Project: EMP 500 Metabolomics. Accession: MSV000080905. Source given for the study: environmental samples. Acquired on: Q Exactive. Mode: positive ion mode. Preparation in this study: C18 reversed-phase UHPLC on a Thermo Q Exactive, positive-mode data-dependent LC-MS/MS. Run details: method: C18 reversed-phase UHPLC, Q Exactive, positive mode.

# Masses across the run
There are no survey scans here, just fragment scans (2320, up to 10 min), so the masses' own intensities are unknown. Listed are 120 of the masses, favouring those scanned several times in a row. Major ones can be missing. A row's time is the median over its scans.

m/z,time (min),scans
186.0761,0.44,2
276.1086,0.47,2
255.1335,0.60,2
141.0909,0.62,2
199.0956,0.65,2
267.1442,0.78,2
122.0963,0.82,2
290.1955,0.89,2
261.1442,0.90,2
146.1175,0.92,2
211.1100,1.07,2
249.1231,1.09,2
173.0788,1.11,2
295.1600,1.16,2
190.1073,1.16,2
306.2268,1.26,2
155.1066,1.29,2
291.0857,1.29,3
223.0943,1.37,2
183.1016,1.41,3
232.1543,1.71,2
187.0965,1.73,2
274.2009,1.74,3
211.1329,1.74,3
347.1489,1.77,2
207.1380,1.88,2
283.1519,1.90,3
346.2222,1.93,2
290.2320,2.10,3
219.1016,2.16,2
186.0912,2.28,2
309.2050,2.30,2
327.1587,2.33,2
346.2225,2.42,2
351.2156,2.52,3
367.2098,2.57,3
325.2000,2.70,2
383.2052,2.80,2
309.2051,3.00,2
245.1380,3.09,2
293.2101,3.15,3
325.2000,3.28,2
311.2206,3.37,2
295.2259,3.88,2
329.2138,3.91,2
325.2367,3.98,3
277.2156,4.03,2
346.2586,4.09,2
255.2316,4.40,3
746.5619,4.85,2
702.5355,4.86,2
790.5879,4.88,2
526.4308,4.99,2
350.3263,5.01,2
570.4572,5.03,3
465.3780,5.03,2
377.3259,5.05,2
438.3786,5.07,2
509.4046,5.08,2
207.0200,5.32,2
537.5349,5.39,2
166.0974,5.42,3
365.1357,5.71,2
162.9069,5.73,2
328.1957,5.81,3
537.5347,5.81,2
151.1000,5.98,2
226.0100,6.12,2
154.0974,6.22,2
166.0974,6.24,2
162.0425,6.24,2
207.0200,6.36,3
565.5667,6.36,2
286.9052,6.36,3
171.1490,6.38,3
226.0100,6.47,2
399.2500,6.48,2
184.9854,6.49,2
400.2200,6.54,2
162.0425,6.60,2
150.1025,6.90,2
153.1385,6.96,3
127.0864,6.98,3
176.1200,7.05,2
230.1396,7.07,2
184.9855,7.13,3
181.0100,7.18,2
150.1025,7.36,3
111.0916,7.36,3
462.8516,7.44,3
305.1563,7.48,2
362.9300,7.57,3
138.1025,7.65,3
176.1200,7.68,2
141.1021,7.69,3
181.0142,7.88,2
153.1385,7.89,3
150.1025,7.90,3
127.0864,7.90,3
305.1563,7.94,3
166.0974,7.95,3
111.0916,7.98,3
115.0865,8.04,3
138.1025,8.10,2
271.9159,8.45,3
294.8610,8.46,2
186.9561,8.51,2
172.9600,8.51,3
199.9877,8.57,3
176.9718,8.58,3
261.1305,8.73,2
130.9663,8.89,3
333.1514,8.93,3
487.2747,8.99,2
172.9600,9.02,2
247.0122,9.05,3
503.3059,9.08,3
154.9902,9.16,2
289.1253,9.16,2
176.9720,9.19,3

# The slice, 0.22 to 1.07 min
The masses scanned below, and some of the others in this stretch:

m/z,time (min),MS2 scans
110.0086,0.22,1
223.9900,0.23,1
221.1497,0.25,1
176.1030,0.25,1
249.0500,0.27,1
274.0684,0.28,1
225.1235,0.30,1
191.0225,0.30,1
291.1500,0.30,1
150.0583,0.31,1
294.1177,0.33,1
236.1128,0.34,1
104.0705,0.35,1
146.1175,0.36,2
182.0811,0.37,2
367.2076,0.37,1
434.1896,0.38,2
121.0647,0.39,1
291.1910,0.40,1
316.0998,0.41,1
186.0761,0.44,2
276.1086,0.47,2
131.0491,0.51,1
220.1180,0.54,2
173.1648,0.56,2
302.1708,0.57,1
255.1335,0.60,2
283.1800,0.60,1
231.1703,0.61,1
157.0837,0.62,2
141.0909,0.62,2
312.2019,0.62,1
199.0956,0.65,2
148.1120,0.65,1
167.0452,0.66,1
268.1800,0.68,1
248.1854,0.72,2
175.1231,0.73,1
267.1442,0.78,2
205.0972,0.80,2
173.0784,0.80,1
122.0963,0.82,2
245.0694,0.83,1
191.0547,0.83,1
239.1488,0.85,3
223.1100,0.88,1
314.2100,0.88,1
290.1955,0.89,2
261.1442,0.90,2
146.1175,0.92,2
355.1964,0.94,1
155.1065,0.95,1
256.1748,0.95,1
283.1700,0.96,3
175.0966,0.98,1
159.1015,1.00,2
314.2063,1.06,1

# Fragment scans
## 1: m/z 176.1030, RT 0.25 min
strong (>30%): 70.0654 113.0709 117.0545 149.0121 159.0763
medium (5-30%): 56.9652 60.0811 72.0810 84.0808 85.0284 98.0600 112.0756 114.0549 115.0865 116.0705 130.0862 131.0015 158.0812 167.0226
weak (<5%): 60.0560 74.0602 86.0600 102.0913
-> [M+H]+ of C6H13N3O3, probably Citrulline, NC(=O)NCCCC(N)C(=O)O. Confidence 0.87. Likely class: Carboxylic acids and derivatives.
Peak formulas, by exact mass:
- 60.0811 C3H10N+ (loss of C3H4N2O3)
- 70.0654 C4H8N+ (loss of C2H6N2O3)
- 72.0810 C4H10N+ (loss of C2H4N2O3)
- 74.0602 C3H8NO+ (loss of C3H6N2O2)
- 84.0808 C5H10N+ (loss of CH4N2O3)
- 85.0284 C4H5O2+ (loss of C2H9N3O)
- 86.0600 C4H8NO+ (loss of C2H6N2O2)
- 98.0600 C5H8NO+ (loss of CH6N2O2)
- 102.0913 C5H12NO+ (loss of CH2N2O2)
- 113.0709 C5H9N2O+ (loss of CH5NO2)
- 114.0549 C5H8NO2+ (loss of CH6N2O)
- 115.0865 C5H11N2O+ (loss of CH3NO2)
- 116.0705 C5H10NO2+ (*CCCC(N)C(=O)O)
- 117.0545 C5H9O3+ (loss of CH5N3)
- 159.0763 C6H11N2O3+ (loss of NH3)
Structure candidates for C6H13N3O3 [M+H]+, most likely first:
- 87% Citrulline, NC(=O)NCCCC(N)C(=O)O
- 13% not listed

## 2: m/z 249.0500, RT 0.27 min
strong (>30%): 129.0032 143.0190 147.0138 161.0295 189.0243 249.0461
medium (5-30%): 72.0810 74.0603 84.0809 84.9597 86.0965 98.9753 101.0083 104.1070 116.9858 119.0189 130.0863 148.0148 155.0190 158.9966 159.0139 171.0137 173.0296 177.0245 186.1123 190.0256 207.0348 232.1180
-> By mass alone: 74.0603 C3H8NO+.

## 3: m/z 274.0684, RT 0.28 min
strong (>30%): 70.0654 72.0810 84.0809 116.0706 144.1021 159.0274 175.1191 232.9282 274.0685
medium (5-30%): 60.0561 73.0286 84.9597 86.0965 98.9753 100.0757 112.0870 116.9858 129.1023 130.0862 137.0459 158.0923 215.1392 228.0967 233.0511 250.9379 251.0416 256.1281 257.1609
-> Ion formula probably C9H17KNO6+. Another ion of the same compound would help confirm this. Confidence 0.62.
Peak formulas, by exact mass:
- 70.0654 C4H8N+
- 72.0810 C4H10N+
- 73.0286 C3H5O2+
- 84.0809 C5H10N+ (loss of C4H7KO6)
- 86.0965 C5H12N+ (loss of C4H5KO6)
- 100.0757 C5H10NO+ (loss of C4H7KO5)
- 116.0706 C5H10NO2+ (loss of C4H7KO4)
- 130.0862 C6H12NO2+ (loss of C3H5KO4)
- 144.1021 C7H14NO2+ (loss of C2H3KO4)
- 274.0685 precursor

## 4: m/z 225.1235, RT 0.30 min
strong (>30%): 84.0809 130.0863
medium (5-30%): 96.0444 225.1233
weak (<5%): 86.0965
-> The ion is C11H17N2O3+. Confidence 1.00.
Peak formulas, by exact mass:
- 84.0809 C5H10N+ (loss of C6H7NO3)
- 86.0965 C5H12N+ (loss of C6H5NO3)
- 96.0444 C5H6NO+ (loss of C6H11NO2)
- 130.0863 C6H12NO2+ (loss of C5H5NO)
- 225.1233 precursor

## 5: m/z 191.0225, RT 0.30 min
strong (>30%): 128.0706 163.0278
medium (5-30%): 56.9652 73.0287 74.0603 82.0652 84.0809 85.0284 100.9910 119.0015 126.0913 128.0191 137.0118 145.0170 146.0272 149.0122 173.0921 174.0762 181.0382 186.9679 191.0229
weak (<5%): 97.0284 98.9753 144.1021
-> Losses from the precursor: CO to 163.0278. By mass alone: 85.0284 C4H5O2+, 82.0652 C5H8N+, 74.0603 C3H8NO+, 73.0287 C3H5O2+.

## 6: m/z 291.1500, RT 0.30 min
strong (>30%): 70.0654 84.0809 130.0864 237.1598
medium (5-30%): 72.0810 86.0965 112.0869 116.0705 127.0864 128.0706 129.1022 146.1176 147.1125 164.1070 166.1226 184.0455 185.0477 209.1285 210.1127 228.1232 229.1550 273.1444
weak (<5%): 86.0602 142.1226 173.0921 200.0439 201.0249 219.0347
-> By mass alone: 147.1125 C6H15N2O2+, 130.0864 C6H12NO2+, 116.0705 C5H10NO2+, 86.0965 C5H12N+, 84.0809 C5H10N+, 72.0810 C4H10N+, 70.0654 C4H8N+.

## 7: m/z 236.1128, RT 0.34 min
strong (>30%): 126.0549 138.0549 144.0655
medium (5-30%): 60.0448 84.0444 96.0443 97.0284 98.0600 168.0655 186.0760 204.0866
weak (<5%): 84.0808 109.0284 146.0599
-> [M+H]+ of C9H17NO6; probably Methyl 2-acetamido-2-deoxy-glucopyranoside, COC1OC(CO)C(O)C(O)C1NC(C)=O or a near isomer. Confidence 0.84.
Peak formulas, by exact mass:
- 60.0448 C2H6NO+ (loss of C7H12O5)
- 84.0444 C4H6NO+ (loss of C5H12O5)
- 84.0808 C5H10N+ (loss of C4H8O6)
- 96.0443 C5H6NO+
- 97.0284 C5H5O2+
- 98.0600 C5H8NO+ (loss of C4H10O5)
- 109.0284 C6H5O2+
- 126.0549 C6H8NO2+
- 138.0549 C7H8NO2+
- 144.0655 C6H10NO3+ (loss of C3H8O3)
- 146.0599 C9H8NO+
- 168.0655 C8H10NO3+
- 186.0760 C8H12NO4+
- 204.0866 C8H14NO5+ (loss of CH4O)
Structure candidates for C9H17NO6 [M+H]+, most likely first:
- 30% Methyl 2-acetamido-2-deoxy-glucopyranoside, COC1OC(CO)C(O)C(O)C1NC(C)=O
- 4% COC1OC(CO)C(O)C(NC(C)=O)C1O
- 3% COC1OC(C(O)CO)C(O)C1NC(C)=O
- 63% not listed

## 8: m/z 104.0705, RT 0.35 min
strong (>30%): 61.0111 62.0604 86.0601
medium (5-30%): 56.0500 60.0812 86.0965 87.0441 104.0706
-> [M+H]+ of C4H9NO2, probably N-(2-Hydroxyethyl)acetamide, CC(=O)NCCO. Confidence 0.72.
Peak formulas, by exact mass:
- 56.0500 C3H6N+ (loss of CH4O2)
- 60.0812 C3H10N+ (loss of CO2)
- 62.0604 C2H8NO+ (loss of C2H2O)
- 86.0601 C4H8NO+ (loss of H2O)
- 87.0441 C4H7O2+ (loss of NH3)
- 104.0706 precursor
Structure candidates for C4H9NO2 [M+H]+, most likely first:
- 72% N-(2-Hydroxyethyl)acetamide, CC(=O)NCCO
- 4% 2-aminoethyl Acetate, CC(=O)OCCN
- 24% not listed

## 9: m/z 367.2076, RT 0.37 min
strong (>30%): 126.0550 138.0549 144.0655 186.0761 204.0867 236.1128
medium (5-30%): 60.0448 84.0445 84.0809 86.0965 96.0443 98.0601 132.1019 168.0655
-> By mass alone: 144.0655 C6H10NO3+, 86.0965 C5H12N+, 84.0809 C5H10N+, 84.0445 C4H6NO+, 60.0448 C2H6NO+. Candidate ion formulas, none certain: C15H31N2O8+ 0.18.

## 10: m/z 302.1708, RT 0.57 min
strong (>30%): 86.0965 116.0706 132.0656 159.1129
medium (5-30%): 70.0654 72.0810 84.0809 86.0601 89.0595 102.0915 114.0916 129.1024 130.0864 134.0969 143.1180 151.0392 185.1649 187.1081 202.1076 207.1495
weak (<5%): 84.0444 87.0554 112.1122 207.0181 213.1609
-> Tentatively Ser-Val-Pro, CC(C)C(NC(=O)C(N)CO)C(=O)N1CCCC1C(=O)O or a related isomer (C13H23N3O5, [M+H]+). Confidence 0.65. Likely class: Carboxylic acids and derivatives.
Peak formulas, by exact mass:
- 70.0654 C4H8N+
- 72.0810 C4H10N+
- 84.0444 C4H6NO+
- 84.0809 C5H10N+
- 86.0601 C4H8NO+
- 86.0965 C5H12N+
- 87.0554 C3H7N2O+
- 89.0595 C4H9O2+
- 102.0915 C5H12NO+
- 112.1122 C7H14N+ (loss of C6H10N2O5)
- 114.0916 C6H12NO+ (loss of C7H12N2O4)
- 116.0706 C5H10NO2+ (loss of C8H14N2O3)
- 129.1024 C6H13N2O+ (loss of C7H11NO4)
- 130.0864 C6H12NO2+ (loss of C7H12N2O3)
- 132.0656 C5H10NO3+ (loss of C8H14N2O2)
- 134.0969 C9H12N+ (loss of C4H12N2O5)
- 143.1180 C7H15N2O+ (loss of C6H9NO4)
- 151.0392 C8H7O3+
- 159.1129 C7H15N2O2+ (loss of C6H9NO3)
- 185.1649 C10H21N2O+ (loss of C3H3NO4)
- 187.1081 C8H15N2O3+ (loss of C5H9NO2)
- 202.1076 C9H16NO4+ (loss of C4H8N2O)
- 207.1495 C12H19N2O+ (loss of CH5NO4)
- 213.1609 C11H21N2O2+ (loss of C2H3NO3)

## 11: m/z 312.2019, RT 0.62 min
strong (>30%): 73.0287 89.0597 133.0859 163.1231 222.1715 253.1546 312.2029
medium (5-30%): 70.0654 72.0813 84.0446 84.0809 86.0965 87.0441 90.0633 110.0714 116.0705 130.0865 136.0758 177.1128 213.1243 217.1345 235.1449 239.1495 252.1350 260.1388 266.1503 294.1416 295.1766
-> Ion formula probably C13H30NO7+. A better scan would help confirm this. Confidence 0.81.
Peak formulas, by exact mass:
- 73.0287 C3H5O2+
- 87.0441 C4H7O2+
- 89.0597 C4H9O2+
- 133.0859 C6H13O3+ (loss of C7H17NO4)
- 177.1128 C8H17O4+ (loss of C5H13NO3)
- 239.1495 C10H23O6+ (loss of C3H7NO)
- 295.1766 C13H27O7+ (loss of NH3)
- 312.2029 precursor

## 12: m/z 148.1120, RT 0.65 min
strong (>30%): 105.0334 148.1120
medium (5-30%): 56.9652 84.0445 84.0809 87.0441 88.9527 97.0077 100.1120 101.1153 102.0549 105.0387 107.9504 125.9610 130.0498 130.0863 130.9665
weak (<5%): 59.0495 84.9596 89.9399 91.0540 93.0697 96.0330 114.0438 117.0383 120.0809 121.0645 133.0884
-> Ion formula probably C10H14N+.

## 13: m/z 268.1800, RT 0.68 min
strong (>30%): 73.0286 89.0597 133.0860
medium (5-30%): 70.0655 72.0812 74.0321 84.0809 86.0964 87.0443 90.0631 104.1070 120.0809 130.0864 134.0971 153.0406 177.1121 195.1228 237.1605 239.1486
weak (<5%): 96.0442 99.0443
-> By mass alone: 134.0971 C9H12N+, 120.0809 C8H10N+, 104.1070 C5H14NO+, 89.0597 C4H9O2+, 86.0964 C5H12N+, 84.0809 C5H10N+, 72.0812 C4H10N+, 70.0655 C4H8N+.

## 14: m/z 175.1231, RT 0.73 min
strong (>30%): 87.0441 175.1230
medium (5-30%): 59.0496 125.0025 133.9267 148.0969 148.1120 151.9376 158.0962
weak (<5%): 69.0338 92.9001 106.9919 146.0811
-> Ion formula probably C11H15N2+. Another ion of the same compound would help confirm this. Much of the strong signal is not assigned to this ion.

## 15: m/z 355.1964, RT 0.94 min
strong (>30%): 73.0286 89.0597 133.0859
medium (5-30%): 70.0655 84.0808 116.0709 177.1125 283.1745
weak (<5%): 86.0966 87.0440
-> By mass alone: 116.0709 C5H10NO2+, 89.0597 C4H9O2+, 84.0808 C5H10N+, 73.0286 C3H5O2+, 70.0655 C4H8N+. Candidate ion formulas, none certain: C16H27N4O5+ 0.21.

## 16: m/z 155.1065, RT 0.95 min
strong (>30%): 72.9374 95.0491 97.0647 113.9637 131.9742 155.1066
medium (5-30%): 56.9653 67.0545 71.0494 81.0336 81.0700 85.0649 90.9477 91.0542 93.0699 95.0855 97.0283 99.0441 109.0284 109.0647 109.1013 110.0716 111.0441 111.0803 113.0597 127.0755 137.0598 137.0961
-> C9H15O2+; most likely C9H14O2 as [M+H]+. No structure assigned.

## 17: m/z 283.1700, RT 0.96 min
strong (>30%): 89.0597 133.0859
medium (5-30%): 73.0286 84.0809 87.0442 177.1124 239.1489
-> By mass alone: 89.0597 C4H9O2+, 87.0442 C4H7O2+, 84.0809 C5H10N+, 73.0286 C3H5O2+.

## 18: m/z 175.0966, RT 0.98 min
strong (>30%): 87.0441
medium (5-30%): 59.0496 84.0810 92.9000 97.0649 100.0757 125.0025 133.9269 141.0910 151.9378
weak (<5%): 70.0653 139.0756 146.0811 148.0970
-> C8H15O4+; most likely C8H14O4 as [M+H]+. No structure assigned. Confidence 0.79.
Peak formulas, by exact mass:
- 59.0496 C3H7O+ (loss of C5H8O3)
- 87.0441 C4H7O2+ (loss of C4H8O2)
- 97.0649 C6H9O+ (loss of C2H6O3)
- 139.0756 C8H11O2+ (loss of 2 H2O)

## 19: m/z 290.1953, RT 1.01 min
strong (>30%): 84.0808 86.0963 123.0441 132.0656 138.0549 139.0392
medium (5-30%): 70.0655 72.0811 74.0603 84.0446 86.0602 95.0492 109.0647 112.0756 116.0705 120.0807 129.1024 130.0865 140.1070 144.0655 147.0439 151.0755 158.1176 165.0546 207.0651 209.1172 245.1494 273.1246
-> Ion formula probably C14H28NO5+. A better scan would help confirm this. Confidence 0.74.
Peak formulas, by exact mass:
- 70.0655 C4H8N+
- 72.0811 C4H10N+
- 74.0603 C3H8NO+
- 84.0446 C4H6NO+
- 84.0808 C5H10N+
- 86.0602 C4H8NO+
- 86.0963 C5H12N+
- 95.0492 C6H7O+
- 109.0647 C7H9O+
- 112.0756 C6H10NO+ (loss of C8H18O4)
- 116.0705 C5H10NO2+ (loss of C9H18O3)
- 120.0807 C8H10N+
- 123.0441 C7H7O2+
- 130.0865 C6H12NO2+ (loss of C8H16O3)
- 132.0656 C5H10NO3+ (loss of C9H18O2)
- 138.0549 C7H8NO2+
- 139.0392 C7H7O3+
- 140.1070 C8H14NO+ (loss of C6H14O4)
- 144.0655 C6H10NO3+ (loss of C8H18O2)
- 147.0439 C9H7O2+
- 151.0755 C9H11O2+
- 158.1176 C8H16NO2+ (loss of C6H12O3)
- 209.1172 C12H17O3+

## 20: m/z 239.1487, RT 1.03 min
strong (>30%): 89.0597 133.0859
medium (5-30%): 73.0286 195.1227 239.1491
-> [M+H]+ of C10H22O6, probably pentaethylene glycol, OCCOCCOCCOCCOCCO. Confidence 0.87.
Peak formulas, by exact mass:
- 73.0286 C3H5O2+
- 89.0597 C4H9O2+ (*CCOCCO)
- 133.0859 C6H13O3+ (*CCOCCOCCO)
- 195.1227 C8H19O5+ (loss of C2H4O)
- 239.1491 precursor
Structure candidates for C10H22O6 [M+H]+, most likely first:
- 87% pentaethylene glycol, OCCOCCOCCOCCOCCO
- 13% not listed

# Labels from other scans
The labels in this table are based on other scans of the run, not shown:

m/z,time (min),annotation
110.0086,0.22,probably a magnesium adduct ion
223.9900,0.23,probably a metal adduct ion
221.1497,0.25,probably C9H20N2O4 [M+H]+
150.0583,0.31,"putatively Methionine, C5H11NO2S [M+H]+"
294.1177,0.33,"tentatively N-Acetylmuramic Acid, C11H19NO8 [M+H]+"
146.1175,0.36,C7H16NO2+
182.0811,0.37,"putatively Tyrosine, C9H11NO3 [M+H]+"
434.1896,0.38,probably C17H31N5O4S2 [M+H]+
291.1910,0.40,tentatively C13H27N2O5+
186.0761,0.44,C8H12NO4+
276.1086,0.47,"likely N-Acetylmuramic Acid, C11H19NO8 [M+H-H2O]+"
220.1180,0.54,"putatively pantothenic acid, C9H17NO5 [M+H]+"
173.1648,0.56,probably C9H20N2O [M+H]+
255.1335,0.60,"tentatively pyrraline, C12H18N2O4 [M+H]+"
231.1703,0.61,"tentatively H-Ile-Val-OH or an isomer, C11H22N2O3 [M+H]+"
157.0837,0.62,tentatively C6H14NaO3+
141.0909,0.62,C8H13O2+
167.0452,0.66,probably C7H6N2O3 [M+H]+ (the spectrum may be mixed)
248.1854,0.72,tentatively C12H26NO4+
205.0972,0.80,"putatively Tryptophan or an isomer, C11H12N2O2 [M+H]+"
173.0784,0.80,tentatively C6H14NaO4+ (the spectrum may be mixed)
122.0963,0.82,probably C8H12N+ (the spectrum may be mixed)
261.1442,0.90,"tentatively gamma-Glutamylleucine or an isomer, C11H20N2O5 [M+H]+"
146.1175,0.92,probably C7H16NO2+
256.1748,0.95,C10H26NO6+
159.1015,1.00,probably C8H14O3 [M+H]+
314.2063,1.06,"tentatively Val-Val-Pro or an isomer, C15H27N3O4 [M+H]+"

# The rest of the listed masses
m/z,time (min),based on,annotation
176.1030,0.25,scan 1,"likely Citrulline, C6H13N3O3 [M+H]+"
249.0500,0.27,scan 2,unassigned
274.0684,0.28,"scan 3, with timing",probably [M+K]+ of the molecule that gives 236.1128 (likely Methyl 2-acetamido-2-deoxy-glucopyranoside or an isomer)
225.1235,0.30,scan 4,C11H17N2O3+
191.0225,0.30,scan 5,unassigned
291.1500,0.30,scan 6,unassigned
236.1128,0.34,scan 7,"likely Methyl 2-acetamido-2-deoxy-glucopyranoside or an isomer, C9H17NO6 [M+H]+"
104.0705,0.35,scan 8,"likely N-(2-Hydroxyethyl)acetamide, C4H9NO2 [M+H]+"
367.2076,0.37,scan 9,unassigned
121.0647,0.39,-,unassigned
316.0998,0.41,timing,probably [M+Na]+ of the molecule that gives 294.1177 (tentatively N-Acetylmuramic Acid)
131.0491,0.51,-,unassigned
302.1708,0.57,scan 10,"tentatively Ser-Val-Pro or an isomer, C13H23N3O5 [M+H]+"
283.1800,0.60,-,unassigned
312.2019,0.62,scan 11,tentatively C13H30NO7+
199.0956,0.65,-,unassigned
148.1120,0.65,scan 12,tentatively C10H14N+
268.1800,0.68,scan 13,unassigned
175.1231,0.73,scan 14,tentatively C11H15N2+ (the spectrum may be mixed)
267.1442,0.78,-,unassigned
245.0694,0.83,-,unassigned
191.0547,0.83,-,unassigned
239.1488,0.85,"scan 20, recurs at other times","likely pentaethylene glycol, C10H22O6 [M+H]+, usually a lab contaminant (perhaps background, or a peak's tail)"
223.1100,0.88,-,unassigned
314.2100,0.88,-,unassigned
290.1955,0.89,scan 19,tentatively C14H28NO5+
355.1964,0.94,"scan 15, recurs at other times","unassigned (perhaps background, or a peak's tail)"
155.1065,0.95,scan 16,probably C9H14O2 [M+H]+
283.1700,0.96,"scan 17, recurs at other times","unassigned (perhaps background, or a peak's tail)"
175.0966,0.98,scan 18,probably C8H14O4 [M+H]+

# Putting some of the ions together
- At 0.33 min, 2 masses probably come from one molecule, tentatively N-Acetylmuramic Acid (C11H19NO8): 294.1177 [M+H]+ and 316.0998 [M+Na]+.
- At 0.34 min, 2 masses probably come from one molecule, likely Methyl 2-acetamido-2-deoxy-glucopyranoside or an isomer (C9H17NO6): 236.1128 [M+H]+ and 274.0684 [M+K]+.